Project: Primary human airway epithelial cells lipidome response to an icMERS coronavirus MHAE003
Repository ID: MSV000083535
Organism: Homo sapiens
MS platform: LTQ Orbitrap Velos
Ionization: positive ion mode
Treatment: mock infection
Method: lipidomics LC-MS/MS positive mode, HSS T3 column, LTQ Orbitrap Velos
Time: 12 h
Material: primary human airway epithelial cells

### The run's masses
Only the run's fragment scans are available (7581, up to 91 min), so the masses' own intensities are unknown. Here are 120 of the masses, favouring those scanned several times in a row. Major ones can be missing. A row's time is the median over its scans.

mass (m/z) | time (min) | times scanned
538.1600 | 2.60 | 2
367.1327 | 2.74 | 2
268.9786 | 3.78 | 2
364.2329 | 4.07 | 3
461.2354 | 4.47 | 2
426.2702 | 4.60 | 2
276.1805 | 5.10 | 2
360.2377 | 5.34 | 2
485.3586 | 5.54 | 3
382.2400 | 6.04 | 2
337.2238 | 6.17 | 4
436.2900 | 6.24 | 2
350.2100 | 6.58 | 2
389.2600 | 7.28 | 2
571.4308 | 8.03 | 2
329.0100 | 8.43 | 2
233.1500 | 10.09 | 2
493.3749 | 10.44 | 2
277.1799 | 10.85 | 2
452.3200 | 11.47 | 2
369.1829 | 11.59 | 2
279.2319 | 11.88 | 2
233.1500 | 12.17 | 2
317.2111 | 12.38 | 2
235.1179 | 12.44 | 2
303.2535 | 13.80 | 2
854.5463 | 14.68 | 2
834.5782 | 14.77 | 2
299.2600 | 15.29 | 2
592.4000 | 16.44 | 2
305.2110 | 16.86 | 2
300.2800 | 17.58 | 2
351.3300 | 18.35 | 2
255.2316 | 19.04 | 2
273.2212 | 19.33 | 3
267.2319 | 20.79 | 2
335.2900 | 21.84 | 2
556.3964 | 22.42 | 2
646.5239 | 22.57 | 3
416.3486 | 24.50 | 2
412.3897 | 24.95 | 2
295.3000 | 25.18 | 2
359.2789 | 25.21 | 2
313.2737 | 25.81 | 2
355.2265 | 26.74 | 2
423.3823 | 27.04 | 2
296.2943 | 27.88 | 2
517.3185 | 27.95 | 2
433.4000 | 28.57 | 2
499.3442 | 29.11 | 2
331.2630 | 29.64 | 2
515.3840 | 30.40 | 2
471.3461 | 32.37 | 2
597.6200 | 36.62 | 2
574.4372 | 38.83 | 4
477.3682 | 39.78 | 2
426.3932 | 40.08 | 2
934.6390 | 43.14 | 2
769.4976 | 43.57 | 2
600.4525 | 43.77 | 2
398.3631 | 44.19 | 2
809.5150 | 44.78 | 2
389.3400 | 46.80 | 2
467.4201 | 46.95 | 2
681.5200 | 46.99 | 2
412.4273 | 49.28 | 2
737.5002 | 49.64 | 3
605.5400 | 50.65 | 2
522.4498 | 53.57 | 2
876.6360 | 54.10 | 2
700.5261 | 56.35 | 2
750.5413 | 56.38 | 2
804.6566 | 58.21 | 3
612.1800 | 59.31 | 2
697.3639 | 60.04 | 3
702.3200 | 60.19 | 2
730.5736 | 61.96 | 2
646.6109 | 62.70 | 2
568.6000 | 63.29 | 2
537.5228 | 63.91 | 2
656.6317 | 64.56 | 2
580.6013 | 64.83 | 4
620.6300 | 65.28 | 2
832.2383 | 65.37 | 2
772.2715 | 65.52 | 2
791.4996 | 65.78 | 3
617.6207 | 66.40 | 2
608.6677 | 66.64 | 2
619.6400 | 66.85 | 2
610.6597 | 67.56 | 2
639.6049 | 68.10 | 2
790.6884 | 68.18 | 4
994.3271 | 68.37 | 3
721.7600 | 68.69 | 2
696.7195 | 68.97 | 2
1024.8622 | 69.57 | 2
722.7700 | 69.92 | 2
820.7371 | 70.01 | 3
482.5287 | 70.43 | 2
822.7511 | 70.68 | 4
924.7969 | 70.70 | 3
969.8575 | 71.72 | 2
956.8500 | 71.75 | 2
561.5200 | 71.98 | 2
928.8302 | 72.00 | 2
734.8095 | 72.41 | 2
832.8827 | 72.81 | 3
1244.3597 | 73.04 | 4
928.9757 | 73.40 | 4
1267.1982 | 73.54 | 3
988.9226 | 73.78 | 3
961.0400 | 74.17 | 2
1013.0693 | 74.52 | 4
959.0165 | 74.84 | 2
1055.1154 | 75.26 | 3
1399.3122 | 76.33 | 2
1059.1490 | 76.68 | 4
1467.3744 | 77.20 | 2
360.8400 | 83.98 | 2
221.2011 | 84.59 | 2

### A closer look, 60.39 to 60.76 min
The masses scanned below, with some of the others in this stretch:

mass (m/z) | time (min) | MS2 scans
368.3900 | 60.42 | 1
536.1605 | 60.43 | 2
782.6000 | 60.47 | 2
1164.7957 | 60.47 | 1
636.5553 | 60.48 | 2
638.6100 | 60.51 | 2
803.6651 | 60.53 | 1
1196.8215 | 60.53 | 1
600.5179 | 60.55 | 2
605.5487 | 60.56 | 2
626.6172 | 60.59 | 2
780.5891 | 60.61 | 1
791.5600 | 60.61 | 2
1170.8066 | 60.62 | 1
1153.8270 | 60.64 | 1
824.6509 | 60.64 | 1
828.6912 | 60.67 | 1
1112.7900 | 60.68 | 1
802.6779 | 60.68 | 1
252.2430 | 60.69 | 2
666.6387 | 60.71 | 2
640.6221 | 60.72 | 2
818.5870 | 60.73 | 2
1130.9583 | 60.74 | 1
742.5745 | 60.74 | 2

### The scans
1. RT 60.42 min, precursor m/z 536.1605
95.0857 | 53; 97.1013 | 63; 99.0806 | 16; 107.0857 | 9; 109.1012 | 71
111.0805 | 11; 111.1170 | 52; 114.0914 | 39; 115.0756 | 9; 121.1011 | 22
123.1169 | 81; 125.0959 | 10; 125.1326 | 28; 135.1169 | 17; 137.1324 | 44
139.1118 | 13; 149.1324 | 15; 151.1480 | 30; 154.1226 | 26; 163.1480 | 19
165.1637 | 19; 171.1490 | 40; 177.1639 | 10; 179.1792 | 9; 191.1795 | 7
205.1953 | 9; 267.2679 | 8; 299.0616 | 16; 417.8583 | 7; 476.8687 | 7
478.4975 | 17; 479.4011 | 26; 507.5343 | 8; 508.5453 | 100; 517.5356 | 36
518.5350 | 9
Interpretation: Reads as siloxane background ion. A better scan would help confirm this.

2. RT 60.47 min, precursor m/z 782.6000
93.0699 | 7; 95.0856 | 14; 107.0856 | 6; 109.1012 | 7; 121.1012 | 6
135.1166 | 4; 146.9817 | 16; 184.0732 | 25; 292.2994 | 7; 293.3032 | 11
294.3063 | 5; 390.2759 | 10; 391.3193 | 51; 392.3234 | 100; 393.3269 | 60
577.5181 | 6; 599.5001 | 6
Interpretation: Small ions: 121.1012 C9H13+, 109.1012 C8H13+, 107.0856 C8H11+, 95.0856 C7H11+, 93.0699 C7H9+.

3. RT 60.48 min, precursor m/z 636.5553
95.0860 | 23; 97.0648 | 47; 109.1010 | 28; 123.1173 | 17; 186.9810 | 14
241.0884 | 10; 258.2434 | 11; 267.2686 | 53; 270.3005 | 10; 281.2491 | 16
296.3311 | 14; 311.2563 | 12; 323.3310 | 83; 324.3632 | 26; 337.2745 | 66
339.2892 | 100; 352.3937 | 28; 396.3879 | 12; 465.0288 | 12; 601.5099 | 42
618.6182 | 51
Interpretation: The ion is C39H74NO5+. Class: Glycerolipids.
Peak assignments:
- 352.3937 C24H50N+
- 339.2892 C21H39O3+
- 337.2745 C21H37O3+
- 324.3632 C22H46N+
- 323.3310 C22H43O+
- 311.2563 C19H35O3+
- 296.3311 C20H42N+
- 281.2491 C18H33O2+
- 267.2686 C18H35O+
- 258.2434 C15H32NO2+
- 123.1173 C9H15+
- 109.1010 C8H13+
- 97.0648 C6H9O+
- 95.0860 C7H11+

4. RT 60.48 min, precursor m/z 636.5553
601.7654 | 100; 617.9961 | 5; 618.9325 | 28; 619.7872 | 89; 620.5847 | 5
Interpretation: The ion is C39H74NO5+. A better scan would help confirm this. Some main peaks are unassigned, so the spectrum may be mixed.

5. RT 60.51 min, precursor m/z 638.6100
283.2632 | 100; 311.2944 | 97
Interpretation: Candidate ion formulas, none certain: C40H80NO4+, score 0.36.

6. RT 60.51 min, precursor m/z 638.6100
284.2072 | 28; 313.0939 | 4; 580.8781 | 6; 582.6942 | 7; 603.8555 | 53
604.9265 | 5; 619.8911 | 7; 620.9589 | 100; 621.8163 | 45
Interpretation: Tentative composition C40H80NO4+. A better scan would help confirm this.

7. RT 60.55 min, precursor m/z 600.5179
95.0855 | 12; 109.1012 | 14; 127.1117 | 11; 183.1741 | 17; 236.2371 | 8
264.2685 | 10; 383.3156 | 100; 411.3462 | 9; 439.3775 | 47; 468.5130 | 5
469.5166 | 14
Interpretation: triacylglycerol; TG 32:0; C35H66O6; [M+NH4]+.
Peak assignments:
- 468.5130 C31H66NO+ loss of C4H4O5
- 439.3775 C27H51O4+ loss of C8H19NO2
- 411.3462 C25H47O4+ loss of C10H23NO2
- 383.3156 C23H43O4+
- 264.2685 C18H34N+
- 236.2371 C16H30N+
- 183.1741 C12H23O+
- 127.1117 C8H15O+
- 109.1012 C8H13+
- 95.0855 C7H11+

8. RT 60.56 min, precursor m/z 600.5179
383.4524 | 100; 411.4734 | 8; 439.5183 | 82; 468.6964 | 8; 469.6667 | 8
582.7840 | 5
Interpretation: The ion is C35H70NO6+. A better scan would help confirm this.

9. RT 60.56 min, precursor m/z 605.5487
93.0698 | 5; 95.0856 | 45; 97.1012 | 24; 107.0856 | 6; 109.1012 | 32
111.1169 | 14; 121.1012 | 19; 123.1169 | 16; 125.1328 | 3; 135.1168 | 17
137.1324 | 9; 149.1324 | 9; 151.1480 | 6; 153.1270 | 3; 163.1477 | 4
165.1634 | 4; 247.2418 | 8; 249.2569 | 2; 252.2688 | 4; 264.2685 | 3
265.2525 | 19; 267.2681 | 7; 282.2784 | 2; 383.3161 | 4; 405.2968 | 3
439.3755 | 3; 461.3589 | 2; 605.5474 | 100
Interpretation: Ion C39H73O4+, likely [M+H-H2O]+ of C39H74O5; structure open. Class: Glycerolipids.
Peak assignments:
- 605.5474 C39H73O4+ precursor
- 439.3755 C27H51O4+ loss of C12H22
- 383.3161 C23H43O4+
- 267.2681 C18H35O+
- 265.2525 C18H33O+
- 249.2569 C18H33+
- 247.2418 C18H31+
- 165.1634 C12H21+
- 163.1477 C12H19+
- 153.1270 C10H17O+
- 151.1480 C11H19+
- 149.1324 C11H17+
- 137.1324 C10H17+
- 135.1168 C10H15+
- 125.1328 C9H17+
- 123.1169 C9H15+
- 121.1012 C9H13+
- 111.1169 C8H15+
- 109.1012 C8H13+
- 107.0856 C8H11+
- 97.1012 C7H13+
- 95.0856 C7H11+
- 93.0698 C7H9+

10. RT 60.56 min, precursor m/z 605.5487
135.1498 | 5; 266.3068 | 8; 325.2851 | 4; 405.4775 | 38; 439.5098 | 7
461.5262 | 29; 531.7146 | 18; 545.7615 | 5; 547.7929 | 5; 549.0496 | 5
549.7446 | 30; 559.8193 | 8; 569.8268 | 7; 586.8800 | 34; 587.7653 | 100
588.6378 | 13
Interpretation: The ion is C39H73O4+. A better scan would help confirm this.

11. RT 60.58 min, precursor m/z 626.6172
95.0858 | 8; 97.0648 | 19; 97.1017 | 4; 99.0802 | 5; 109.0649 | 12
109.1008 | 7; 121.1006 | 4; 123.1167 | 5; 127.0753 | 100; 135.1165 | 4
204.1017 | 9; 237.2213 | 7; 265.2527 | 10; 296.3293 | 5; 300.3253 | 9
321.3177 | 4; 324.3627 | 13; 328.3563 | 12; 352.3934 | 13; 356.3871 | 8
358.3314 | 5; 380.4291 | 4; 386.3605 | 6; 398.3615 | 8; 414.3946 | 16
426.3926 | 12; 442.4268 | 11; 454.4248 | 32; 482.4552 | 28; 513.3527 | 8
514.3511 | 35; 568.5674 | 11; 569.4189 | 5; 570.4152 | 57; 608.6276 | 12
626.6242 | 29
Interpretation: Small ions: 123.1167 C9H15+, 109.1008 C8H13+, 95.0858 C7H11+.

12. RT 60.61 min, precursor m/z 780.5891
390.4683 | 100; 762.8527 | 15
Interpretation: Tentative composition C45H83NO7P+. A better scan would help confirm this. Some main peaks are unassigned, so the spectrum may be mixed.

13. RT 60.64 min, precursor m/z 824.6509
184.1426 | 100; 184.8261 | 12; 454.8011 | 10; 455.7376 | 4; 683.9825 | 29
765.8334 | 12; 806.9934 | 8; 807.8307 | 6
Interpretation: Tentative composition C48H91NO7P+. A better scan would help confirm this.

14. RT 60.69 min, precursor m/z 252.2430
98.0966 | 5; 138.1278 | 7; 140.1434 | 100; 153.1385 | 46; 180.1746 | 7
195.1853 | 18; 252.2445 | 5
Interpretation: Ion C15H30N3+, likely [M+H]+ of C15H29N3; structure open.
Peak assignments:
- 252.2445 C15H30N3+ precursor
- 195.1853 C12H23N2+ loss of C3H7N
- 180.1746 C12H22N+ loss of C3H8N2
- 153.1385 C9H17N2+ loss of C6H13N
- 140.1434 C9H18N+ loss of C6H12N2
- 138.1278 C9H16N+ loss of C6H14N2
- 98.0966 C6H12N+ loss of C9H18N2

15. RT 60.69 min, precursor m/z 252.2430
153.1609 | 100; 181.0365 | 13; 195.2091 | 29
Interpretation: The ion is C15H30N3+. A better scan would help confirm this. Some main peaks are unassigned, so the spectrum may be mixed.

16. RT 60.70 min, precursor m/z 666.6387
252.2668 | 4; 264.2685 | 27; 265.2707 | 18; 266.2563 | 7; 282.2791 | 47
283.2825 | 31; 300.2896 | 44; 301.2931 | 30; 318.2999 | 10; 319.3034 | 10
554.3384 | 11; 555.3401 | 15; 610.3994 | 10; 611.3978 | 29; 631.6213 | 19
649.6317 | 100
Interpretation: The ion is C42H84NO4+.

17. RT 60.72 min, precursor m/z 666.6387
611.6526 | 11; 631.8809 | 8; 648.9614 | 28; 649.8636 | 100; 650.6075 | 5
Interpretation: Tentative composition C42H84NO4+. Some main peaks are unassigned, so the spectrum may be mixed.

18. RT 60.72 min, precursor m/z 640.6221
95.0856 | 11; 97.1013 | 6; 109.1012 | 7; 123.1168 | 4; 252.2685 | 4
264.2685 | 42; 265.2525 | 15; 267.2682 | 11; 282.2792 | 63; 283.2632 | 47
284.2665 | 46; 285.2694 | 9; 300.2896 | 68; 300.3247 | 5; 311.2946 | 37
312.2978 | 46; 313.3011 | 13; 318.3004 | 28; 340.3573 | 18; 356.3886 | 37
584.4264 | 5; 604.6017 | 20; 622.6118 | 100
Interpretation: Ion C40H82NO4+, likely [M+H]+ of C40H81NO4; structure open. Class: Sphingolipids.
Peak assignments:
- 622.6118 C40H80NO3+ loss of H2O
- 604.6017 C40H78NO2+ loss of 2 H2O
- 356.3886 C23H50NO+
- 340.3573 C22H46NO+
- 318.3004 C18H40NO3+
- 311.2946 C20H39O2+
- 300.3247 C19H42NO+
- 300.2896 C18H38NO2+
- 283.2632 C18H35O2+
- 282.2792 C18H36NO+
- 267.2682 C18H35O+
- 265.2525 C18H33O+
- 264.2685 C18H34N+
- 252.2685 C17H34N+
- 123.1168 C9H15+
- 109.1012 C8H13+
- 97.1013 C7H13+
- 95.0856 C7H11+

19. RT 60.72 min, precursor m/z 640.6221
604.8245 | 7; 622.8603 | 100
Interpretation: Tentative composition C40H82NO4+. Some main peaks are unassigned, so the spectrum may be mixed.

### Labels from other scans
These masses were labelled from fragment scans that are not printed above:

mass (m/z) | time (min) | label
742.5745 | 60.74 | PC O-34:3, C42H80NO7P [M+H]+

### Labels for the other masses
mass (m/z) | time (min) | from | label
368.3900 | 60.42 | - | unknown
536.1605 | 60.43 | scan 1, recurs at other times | probably a siloxane background ion (perhaps background, or a peak's tail)
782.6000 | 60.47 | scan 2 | unknown
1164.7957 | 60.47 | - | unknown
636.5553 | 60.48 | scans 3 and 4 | C39H74NO5+
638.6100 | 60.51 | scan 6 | tentatively C40H80NO4+
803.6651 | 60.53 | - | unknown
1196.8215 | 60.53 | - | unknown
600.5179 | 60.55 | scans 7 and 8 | TG 32:0, C35H66O6 [M+NH4]+
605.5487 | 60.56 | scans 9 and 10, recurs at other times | probably C39H74O5 [M+H-H2O]+ (perhaps background, or a peak's tail)
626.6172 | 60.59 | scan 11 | unknown
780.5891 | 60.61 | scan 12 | tentatively C45H83NO7P+ (the spectrum may be mixed)
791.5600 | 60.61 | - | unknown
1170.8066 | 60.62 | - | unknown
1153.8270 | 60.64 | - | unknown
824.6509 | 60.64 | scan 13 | tentatively C48H91NO7P+
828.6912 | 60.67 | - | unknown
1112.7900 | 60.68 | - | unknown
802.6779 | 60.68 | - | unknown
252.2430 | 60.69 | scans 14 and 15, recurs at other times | probably C15H29N3 [M+H]+ (perhaps background, or a peak's tail)
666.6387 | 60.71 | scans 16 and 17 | probably C42H84NO4+
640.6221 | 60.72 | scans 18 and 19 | probably C40H81NO4 [M+H]+
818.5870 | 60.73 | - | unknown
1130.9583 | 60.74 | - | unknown